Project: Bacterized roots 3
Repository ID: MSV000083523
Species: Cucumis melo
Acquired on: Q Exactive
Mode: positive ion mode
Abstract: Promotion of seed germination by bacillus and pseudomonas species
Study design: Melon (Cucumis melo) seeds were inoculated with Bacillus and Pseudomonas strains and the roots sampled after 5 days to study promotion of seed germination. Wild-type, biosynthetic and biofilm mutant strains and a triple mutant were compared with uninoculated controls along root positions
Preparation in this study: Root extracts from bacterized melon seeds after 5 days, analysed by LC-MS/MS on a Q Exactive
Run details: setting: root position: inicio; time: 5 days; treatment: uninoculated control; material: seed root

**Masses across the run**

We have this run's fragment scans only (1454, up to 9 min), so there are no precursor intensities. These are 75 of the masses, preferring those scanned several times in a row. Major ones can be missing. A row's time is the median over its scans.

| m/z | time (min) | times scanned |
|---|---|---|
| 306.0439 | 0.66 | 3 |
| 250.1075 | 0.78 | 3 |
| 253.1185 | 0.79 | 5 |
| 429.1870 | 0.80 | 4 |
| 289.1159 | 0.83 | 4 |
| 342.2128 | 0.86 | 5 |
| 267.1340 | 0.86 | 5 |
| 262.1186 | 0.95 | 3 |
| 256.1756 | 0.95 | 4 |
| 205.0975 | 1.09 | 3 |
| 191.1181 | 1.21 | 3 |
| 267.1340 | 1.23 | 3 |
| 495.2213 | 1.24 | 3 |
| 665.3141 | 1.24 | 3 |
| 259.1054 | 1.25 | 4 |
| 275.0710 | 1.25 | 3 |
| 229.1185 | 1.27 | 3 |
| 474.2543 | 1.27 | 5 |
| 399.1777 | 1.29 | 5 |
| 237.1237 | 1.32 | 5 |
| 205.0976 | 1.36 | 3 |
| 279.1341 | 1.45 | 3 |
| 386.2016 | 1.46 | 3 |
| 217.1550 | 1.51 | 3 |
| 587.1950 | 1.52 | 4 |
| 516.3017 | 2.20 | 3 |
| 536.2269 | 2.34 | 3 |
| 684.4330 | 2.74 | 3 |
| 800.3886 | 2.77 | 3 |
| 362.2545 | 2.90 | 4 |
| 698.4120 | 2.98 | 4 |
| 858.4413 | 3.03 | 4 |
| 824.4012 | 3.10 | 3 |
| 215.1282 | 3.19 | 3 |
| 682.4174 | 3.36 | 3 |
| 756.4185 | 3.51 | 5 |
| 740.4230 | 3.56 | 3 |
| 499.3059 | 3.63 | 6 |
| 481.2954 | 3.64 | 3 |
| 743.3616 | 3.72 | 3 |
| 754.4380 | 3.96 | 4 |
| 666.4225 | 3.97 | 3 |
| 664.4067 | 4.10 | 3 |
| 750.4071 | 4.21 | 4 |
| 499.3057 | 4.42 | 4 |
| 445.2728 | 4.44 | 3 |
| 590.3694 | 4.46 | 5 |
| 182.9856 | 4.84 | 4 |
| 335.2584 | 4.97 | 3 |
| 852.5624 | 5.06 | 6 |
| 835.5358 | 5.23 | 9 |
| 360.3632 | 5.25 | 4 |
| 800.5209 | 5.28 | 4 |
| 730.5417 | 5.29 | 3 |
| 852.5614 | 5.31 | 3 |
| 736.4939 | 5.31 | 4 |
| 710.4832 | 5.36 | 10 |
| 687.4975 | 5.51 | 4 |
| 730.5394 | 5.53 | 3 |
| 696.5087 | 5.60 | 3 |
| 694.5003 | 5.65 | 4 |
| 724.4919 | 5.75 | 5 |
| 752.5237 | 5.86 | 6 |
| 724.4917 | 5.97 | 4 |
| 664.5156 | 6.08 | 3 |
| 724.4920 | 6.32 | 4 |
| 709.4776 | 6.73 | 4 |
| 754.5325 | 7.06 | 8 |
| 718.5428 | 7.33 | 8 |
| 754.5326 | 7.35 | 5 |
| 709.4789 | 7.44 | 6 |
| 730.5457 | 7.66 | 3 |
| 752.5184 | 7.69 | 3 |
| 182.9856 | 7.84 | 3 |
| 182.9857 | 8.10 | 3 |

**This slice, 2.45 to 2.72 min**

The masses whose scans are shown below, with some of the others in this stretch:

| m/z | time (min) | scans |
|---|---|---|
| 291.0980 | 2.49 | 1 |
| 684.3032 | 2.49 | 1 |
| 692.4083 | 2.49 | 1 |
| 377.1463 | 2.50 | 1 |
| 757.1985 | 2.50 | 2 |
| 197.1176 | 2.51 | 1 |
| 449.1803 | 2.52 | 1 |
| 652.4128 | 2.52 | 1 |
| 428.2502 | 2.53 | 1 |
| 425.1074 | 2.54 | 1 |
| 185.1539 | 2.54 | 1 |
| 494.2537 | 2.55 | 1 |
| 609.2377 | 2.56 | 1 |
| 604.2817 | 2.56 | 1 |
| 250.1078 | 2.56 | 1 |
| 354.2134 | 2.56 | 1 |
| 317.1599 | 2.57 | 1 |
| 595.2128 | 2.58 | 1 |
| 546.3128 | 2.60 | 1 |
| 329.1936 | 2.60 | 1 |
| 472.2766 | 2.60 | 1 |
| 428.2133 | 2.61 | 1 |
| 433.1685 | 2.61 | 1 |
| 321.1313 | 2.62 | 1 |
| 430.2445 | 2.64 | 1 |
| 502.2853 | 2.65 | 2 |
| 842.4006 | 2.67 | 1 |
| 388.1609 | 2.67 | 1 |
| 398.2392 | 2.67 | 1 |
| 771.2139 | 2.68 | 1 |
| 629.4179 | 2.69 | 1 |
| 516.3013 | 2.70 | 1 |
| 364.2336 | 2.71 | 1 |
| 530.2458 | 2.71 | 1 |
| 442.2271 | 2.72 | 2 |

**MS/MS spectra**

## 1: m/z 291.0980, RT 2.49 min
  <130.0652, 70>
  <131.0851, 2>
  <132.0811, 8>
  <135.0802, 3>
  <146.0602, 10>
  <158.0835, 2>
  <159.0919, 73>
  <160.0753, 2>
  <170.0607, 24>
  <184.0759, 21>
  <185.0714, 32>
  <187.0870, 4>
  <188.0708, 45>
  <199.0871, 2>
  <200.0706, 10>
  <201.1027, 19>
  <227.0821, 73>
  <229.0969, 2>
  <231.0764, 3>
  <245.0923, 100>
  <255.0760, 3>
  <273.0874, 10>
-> Tentatively Malonyltryptophan, O=C(O)CC(=O)NC(Cc1c[nH]c2ccccc12)C(=O)O (C14H14N2O5, [M+H]+). Class: Carboxylic acids and derivatives.
Candidates for C14H14N2O5 [M+H]+, with the chance of each: Malonyltryptophan, O=C(O)CC(=O)NC(Cc1c[nH]c2ccccc12)C(=O)O: 0.68; something else: 0.32
Peaks: 130.0652 = C9H8N+; 132.0811 = C9H10N+; 146.0602 = C9H8NO+; 159.0919 = C10H11N2+; 170.0607 = C11H8NO+; 184.0759 = C12H10NO+; 185.0714 = C11H9N2O+; 188.0708 = C11H10NO2+; 200.0706 = C12H10NO2+ loss of C2H5NO3; 201.1027 = C12H13N2O+ loss of C2H2O4; 227.0821 = C13H11N2O2+ loss of CH2O2 + H2O; 245.0923 = C13H13N2O3+ loss of CH2O2; 273.0874 = C14H13N2O4+ loss of H2O

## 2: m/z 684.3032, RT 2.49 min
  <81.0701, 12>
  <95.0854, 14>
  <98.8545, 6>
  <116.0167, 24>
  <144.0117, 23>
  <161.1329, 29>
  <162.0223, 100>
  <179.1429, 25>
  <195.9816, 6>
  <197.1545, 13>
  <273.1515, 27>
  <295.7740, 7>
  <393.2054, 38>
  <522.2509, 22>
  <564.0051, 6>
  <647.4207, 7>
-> Precursor loses C6H10O5 to 522.2509. Fragments with one fitting formula: 161.1329 C12H17+, 95.0854 C7H11+, 81.0701 C6H9+.

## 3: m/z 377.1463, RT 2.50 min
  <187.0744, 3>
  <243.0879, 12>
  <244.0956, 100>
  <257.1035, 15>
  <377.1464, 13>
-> Tentatively Riboflavin, Cc1cc2nc3c(=O)[nH]c(=O)nc-3n(CC(O)C(O)C(O)CO)c2cc1C (C17H20N4O6, [M+H]+). A better scan would help confirm this.
Candidates for C17H20N4O6 [M+H]+, with the chance of each: Riboflavin, Cc1cc2nc3c(=O)[nH]c(=O)nc-3n(CC(O)C(O)C(O)CO)c2cc1C: 0.66; something else: 0.34
Peaks: 243.0879 = C12H11N4O2+; 244.0956 = C12H12N4O2+•; 257.1035 = C13H13N4O2+; 377.1464 = C17H21N4O6+ precursor

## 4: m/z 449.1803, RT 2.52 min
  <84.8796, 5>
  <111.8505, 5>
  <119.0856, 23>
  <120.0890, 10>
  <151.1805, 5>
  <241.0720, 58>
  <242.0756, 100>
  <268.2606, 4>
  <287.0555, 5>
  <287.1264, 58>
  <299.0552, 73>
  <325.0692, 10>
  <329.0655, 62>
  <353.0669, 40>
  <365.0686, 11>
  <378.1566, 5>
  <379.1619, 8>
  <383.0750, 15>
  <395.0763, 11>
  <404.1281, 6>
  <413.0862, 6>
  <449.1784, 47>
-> Tentative composition C18H34KO10+. This ion alone may not settle the call. Some main peaks are unassigned, so the spectrum may be mixed.

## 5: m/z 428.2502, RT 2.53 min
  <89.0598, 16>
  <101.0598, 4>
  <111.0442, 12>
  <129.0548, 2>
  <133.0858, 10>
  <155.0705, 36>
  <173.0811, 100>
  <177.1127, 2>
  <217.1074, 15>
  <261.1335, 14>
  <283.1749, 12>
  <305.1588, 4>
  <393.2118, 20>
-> Tentatively O=C(O)CCCCC(=O)OCCOCCOCCOCCOCCOCCO or a related isomer (C18H34O10, [M+NH4]+).
Candidates for C18H34O10 [M+NH4]+, with the chance of each: O=C(O)CCCCC(=O)OCCOCCOCCOCCOCCOCCO: 0.38; something else: 0.62
Peaks: 89.0598 = C4H9O2+; 101.0598 = C5H9O2+; 111.0442 = C6H7O2+; 133.0858 = C6H13O3+; 155.0705 = C8H11O3+; 173.0811 = C8H13O4+; 217.1074 = C10H17O5+; 283.1749 = C12H27O7+; 393.2118 = C18H33O9+ loss of H2O + NH3

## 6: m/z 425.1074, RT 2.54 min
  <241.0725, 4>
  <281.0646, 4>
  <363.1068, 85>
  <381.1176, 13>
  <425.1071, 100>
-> Precursor loses CO2 to 381.1176. Candidate ion formulas, none certain: C13H22N4O10P+ 0.76; C14H22ClN4O9+ 0.10. Top candidate: [M+H]+ of C13H21N4O10P. If C13H22N4O10P+: peaks explained: 381.1176 C12H22N4O8P+, 363.1068 C12H20N4O7P+, 241.0725 C12H9N4O2+.

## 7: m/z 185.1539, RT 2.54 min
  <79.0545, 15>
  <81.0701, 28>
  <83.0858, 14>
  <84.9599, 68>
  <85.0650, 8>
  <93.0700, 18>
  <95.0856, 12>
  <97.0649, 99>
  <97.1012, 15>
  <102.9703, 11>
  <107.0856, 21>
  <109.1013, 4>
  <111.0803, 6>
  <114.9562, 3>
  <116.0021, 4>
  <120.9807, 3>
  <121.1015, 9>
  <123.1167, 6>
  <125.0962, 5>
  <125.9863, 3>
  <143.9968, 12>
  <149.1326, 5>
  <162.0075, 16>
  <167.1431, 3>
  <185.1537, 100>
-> Likely formula C11H20O2 ([M+H]+, ion C11H21O2+).
Peaks: 79.0545 = C6H7+; 81.0701 = C6H9+; 83.0858 = C6H11+; 85.0650 = C5H9O+; 93.0700 = C7H9+; 95.0856 = C7H11+ loss of C4H10O2; 97.0649 = C6H9O+ loss of C5H12O; 97.1012 = C7H13+ loss of C4H8O2; 107.0856 = C8H11+; 111.0803 = C7H11O+ loss of C4H10O; 121.1015 = C9H13+; 123.1167 = C9H15+ loss of C2H6O2; 125.0962 = C8H13O+ loss of C3H8O; 149.1326 = C11H17+ loss of 2 H2O; 185.1537 = C11H21O2+ precursor

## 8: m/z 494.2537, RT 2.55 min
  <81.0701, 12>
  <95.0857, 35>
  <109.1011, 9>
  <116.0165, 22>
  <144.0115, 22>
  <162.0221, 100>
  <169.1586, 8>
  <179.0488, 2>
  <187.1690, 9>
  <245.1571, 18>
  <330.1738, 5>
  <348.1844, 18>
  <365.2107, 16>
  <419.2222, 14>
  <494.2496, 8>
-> Precursor loses C2H5NO2 to 419.2222, C5H7NO3 to 365.2107. Fragments with one fitting formula: 169.1586 C11H21O+, 109.1011 C8H13+, 95.0857 C7H11+, 81.0701 C6H9+.

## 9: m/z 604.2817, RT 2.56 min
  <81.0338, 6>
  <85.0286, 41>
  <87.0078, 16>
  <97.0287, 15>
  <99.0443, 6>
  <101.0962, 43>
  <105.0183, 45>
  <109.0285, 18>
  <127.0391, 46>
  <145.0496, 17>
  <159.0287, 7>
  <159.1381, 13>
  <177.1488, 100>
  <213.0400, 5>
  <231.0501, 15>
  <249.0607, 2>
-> Tentative composition C24H46NO16+.
Peaks: 81.0338 = C5H5O+; 85.0286 = C4H5O2+; 87.0078 = C3H3O3+; 97.0287 = C5H5O2+; 99.0443 = C5H7O2+; 101.0962 = C6H13O+; 105.0183 = C3H5O4+; 109.0285 = C6H5O2+; 127.0391 = C6H7O3+; 145.0496 = C6H9O4+; 159.0287 = C6H7O5+; 159.1381 = C9H19O2+; 177.1488 = C9H21O3+; 213.0400 = C9H9O6+; 231.0501 = C9H11O7+

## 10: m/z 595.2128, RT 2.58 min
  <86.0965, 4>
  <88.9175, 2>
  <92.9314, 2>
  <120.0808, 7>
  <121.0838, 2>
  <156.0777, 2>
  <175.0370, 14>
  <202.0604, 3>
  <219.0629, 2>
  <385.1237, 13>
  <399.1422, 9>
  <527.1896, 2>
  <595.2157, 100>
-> Fragments with one fitting formula: 120.0808 C8H10N+, 86.0965 C5H12N+. Often a marker: 120.0808 (phenylalanine immonium), 86.0965 (leucine or isoleucine immonium); isomers are possible.

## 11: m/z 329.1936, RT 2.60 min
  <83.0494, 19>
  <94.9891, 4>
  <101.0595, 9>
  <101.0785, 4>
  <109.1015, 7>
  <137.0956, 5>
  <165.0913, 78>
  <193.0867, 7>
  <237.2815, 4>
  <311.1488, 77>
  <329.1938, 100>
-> Fragments with one fitting formula: 109.1015 C8H13+, 101.0595 C5H9O2+, 83.0494 C5H7O+.

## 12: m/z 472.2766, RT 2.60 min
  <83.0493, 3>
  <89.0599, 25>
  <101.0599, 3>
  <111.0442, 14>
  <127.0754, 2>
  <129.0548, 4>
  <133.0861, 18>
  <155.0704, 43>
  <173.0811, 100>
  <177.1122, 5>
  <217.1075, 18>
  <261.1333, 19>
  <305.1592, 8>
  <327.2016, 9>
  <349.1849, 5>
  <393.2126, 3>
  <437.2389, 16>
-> Tentatively O=C(O)CCCCC(=O)OCCOCCOCCOCCOCCOCCOCCO or a related isomer (C20H38O11, [M+NH4]+).
Candidates for C20H38O11 [M+NH4]+, with the chance of each: O=C(O)CCCCC(=O)OCCOCCOCCOCCOCCOCCOCCO: 0.42; something else: 0.58
Peaks: 89.0599 = C4H9O2+; 111.0442 = C6H7O2+; 129.0548 = C6H9O3+; 133.0861 = C6H13O3+; 155.0704 = C8H11O3+; 173.0811 = C8H13O4+; 177.1122 = C8H17O4+; 217.1075 = C10H17O5+; 327.2016 = C14H31O8+; 437.2389 = C20H37O10+ loss of H2O + NH3

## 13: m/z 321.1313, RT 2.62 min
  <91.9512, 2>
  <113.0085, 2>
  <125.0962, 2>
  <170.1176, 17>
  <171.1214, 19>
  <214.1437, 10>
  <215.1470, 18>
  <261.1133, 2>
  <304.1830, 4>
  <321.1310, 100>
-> Ion formula C15H22NaO6+; adduct and structure open. This ion alone may not settle the call.

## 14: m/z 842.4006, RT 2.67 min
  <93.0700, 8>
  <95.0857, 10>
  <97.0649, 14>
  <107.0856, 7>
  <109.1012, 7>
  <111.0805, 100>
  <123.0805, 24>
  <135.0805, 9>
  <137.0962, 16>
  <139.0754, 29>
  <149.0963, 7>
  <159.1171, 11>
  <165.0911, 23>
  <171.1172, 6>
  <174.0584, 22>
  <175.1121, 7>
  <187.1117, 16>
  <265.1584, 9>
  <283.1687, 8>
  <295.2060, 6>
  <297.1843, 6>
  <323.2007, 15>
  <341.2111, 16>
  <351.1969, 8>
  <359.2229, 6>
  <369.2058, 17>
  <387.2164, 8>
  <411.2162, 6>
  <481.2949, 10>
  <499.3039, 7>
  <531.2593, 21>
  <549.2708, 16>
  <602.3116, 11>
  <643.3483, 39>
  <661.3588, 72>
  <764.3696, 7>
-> Fragments with one fitting formula: 171.1172 C13H15+, 159.1171 C12H15+, 149.0963 C10H13O+, 137.0962 C9H13O+, 135.0805 C9H11O+, 123.0805 C8H11O+, 111.0805 C7H11O+, 109.1012 C8H13+, 107.0856 C8H11+, 97.0649 C6H9O+, 95.0857 C7H11+, 93.0700 C7H9+.

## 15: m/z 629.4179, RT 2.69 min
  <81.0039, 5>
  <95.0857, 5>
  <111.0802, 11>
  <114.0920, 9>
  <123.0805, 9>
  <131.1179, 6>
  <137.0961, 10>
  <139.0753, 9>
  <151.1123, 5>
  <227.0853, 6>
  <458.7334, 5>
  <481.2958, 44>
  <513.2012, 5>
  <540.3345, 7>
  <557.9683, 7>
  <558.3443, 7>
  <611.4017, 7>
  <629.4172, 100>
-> Fragments with one fitting formula: 151.1123 C10H15O+, 137.0961 C9H13O+, 131.1179 C6H15N2O+, 123.0805 C8H11O+, 114.0920 C6H12NO+, 95.0857 C7H11+. Candidate ion formulas, none certain: C36H57N2O7+ 0.17.

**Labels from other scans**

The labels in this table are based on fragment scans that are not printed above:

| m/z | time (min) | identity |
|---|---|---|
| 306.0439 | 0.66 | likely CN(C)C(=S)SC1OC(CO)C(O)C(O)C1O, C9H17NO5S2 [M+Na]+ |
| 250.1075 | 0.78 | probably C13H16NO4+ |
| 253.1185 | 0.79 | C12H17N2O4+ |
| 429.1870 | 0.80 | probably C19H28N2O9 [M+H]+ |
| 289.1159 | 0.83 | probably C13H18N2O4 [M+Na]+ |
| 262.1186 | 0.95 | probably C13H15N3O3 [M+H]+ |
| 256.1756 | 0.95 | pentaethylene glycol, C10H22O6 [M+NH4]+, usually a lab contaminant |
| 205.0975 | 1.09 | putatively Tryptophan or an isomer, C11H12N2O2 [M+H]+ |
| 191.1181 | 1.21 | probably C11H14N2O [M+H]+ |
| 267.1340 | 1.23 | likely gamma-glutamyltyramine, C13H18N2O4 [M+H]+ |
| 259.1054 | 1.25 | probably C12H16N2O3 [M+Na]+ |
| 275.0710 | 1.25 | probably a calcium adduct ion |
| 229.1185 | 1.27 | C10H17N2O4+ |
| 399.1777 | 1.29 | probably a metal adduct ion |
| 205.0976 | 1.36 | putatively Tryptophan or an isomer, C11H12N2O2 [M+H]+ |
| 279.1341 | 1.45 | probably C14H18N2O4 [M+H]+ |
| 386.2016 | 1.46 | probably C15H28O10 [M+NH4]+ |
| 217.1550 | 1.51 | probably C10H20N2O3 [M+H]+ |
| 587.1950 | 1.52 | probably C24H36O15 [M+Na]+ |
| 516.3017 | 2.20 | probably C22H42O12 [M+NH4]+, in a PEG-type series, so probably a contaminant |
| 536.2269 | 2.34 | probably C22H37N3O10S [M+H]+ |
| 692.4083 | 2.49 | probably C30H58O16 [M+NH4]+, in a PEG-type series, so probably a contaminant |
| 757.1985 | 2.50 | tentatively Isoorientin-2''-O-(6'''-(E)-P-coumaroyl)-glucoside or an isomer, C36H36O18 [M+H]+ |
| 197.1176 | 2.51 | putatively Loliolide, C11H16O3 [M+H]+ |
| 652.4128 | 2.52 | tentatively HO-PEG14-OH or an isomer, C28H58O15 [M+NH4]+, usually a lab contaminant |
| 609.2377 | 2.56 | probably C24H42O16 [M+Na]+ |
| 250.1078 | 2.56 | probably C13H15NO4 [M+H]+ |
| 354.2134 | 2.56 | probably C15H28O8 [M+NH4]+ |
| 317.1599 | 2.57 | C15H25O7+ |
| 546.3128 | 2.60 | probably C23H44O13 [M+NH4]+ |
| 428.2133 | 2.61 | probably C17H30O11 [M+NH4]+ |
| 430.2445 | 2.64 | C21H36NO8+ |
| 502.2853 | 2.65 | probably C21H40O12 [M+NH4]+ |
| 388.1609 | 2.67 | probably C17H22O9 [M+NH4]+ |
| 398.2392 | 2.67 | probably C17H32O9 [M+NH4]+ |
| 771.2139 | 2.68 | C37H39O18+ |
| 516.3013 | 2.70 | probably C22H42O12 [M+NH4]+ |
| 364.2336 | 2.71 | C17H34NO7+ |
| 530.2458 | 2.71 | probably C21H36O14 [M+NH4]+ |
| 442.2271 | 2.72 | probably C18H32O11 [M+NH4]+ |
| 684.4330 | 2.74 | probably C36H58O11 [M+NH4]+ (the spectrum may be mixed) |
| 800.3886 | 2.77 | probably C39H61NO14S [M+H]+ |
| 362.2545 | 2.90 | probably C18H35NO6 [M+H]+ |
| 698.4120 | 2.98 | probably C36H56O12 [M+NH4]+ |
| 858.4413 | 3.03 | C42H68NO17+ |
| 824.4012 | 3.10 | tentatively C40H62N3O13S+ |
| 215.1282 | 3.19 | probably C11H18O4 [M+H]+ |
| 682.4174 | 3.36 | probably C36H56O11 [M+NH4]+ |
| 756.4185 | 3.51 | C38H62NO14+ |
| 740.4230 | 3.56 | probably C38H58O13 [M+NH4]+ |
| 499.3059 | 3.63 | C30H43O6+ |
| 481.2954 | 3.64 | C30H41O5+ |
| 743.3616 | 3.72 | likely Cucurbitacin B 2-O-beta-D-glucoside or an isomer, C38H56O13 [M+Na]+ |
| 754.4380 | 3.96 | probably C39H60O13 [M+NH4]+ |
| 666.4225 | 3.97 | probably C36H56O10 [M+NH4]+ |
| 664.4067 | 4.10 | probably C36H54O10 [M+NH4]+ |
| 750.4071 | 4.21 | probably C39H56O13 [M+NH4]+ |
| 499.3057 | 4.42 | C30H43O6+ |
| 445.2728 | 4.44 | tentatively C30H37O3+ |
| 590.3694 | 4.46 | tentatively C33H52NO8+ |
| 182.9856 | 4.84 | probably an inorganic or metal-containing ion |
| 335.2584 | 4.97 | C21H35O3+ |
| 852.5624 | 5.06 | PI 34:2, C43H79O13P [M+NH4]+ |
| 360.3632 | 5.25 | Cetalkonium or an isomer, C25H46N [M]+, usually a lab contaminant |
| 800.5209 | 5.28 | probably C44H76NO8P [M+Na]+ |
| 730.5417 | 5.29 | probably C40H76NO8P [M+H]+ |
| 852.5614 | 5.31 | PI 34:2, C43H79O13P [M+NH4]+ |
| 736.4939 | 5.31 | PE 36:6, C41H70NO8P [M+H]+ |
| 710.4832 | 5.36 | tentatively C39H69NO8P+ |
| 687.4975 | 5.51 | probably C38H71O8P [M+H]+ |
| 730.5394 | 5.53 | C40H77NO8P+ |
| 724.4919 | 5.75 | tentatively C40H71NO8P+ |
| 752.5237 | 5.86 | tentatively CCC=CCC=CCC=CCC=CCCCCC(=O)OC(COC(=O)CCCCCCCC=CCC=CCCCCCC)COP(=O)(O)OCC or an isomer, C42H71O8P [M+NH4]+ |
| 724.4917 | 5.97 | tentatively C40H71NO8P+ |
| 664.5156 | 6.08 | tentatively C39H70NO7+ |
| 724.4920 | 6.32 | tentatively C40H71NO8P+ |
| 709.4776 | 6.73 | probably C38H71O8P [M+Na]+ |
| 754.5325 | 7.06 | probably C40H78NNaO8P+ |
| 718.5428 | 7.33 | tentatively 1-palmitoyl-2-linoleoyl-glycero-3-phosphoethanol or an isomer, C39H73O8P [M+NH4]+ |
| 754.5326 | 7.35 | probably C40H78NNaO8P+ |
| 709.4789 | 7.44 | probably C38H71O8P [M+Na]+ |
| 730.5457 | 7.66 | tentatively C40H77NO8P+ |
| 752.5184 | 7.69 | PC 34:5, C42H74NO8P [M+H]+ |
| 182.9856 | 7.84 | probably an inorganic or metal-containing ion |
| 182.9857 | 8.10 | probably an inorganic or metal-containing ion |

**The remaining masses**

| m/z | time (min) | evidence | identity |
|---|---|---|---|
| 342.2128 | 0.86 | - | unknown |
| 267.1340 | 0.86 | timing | probably [M+H]+ of the molecule that gives 289.1159 (C13H18N2O4) |
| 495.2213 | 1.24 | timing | probably [2M+Na]+ of the molecule that gives 259.1054 (C12H16N2O3) |
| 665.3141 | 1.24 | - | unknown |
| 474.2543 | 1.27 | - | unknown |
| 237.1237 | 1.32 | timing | probably [M+H]+ of the molecule that gives 259.1054 (C12H16N2O3) |
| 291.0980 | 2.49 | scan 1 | tentatively Malonyltryptophan, C14H14N2O5 [M+H]+ |
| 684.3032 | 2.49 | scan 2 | unknown |
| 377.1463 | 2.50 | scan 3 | tentatively Riboflavin, C17H20N4O6 [M+H]+ |
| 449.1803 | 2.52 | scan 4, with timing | probably [M+K]+ of the molecule that gives 428.2502 (tentatively O=C(O)CCCCC(=O)OCCOCCOCCOCCOCCOCCO or an isomer), usually a lab contaminant |
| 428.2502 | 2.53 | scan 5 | tentatively O=C(O)CCCCC(=O)OCCOCCOCCOCCOCCOCCO or an isomer, C18H34O10 [M+NH4]+, usually a lab contaminant |
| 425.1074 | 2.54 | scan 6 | unknown |
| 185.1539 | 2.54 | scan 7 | probably C11H20O2 [M+H]+ |
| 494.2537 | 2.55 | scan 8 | unknown |
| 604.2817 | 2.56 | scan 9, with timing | probably [M+NH4]+ of the molecule that gives 609.2377 (C24H42O16) |
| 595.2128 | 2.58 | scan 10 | unknown |
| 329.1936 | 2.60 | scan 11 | unknown |
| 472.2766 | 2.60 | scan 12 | tentatively O=C(O)CCCCC(=O)OCCOCCOCCOCCOCCOCCOCCO or an isomer, C20H38O11 [M+NH4]+, usually a lab contaminant |
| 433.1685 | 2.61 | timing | probably [M+Na]+ of the molecule that gives 428.2133 (C17H30O11) |
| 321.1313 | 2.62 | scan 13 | probably C15H22NaO6+ |
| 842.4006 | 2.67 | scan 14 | unknown |
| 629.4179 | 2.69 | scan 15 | unknown |
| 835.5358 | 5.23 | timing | probably [M+H]+ of the molecule that gives 852.5614 (PI 34:2) |
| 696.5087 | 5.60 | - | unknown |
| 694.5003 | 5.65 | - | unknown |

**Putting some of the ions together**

- At 0.83 min, 2 masses probably come from one molecule, C13H18N2O4: 289.1159 [M+Na]+ and 267.1340 [M+H]+.
- At 1.25 min, 3 masses probably come from one molecule, C12H16N2O3: 259.1054 [M+Na]+, 237.1237 [M+H]+ and 495.2213 [2M+Na]+.
- At 2.53 min, 2 masses probably come from one molecule, tentatively O=C(O)CCCCC(=O)OCCOCCOCCOCCOCCOCCO or an isomer (C18H34O10), usually a lab contaminant: 428.2502 [M+NH4]+ and 449.1803 [M+K]+.
- At 2.56 min, 2 masses probably come from one molecule, C24H42O16: 609.2377 [M+Na]+ and 604.2817 [M+NH4]+.
- At 2.61 min, 2 masses probably come from one molecule, C17H30O11: 428.2133 [M+NH4]+ and 433.1685 [M+Na]+.
- At 5.31 min, 2 masses probably come from one molecule, PI 34:2 (C43H79O13P): 852.5614 [M+NH4]+ and 835.5358 [M+H]+.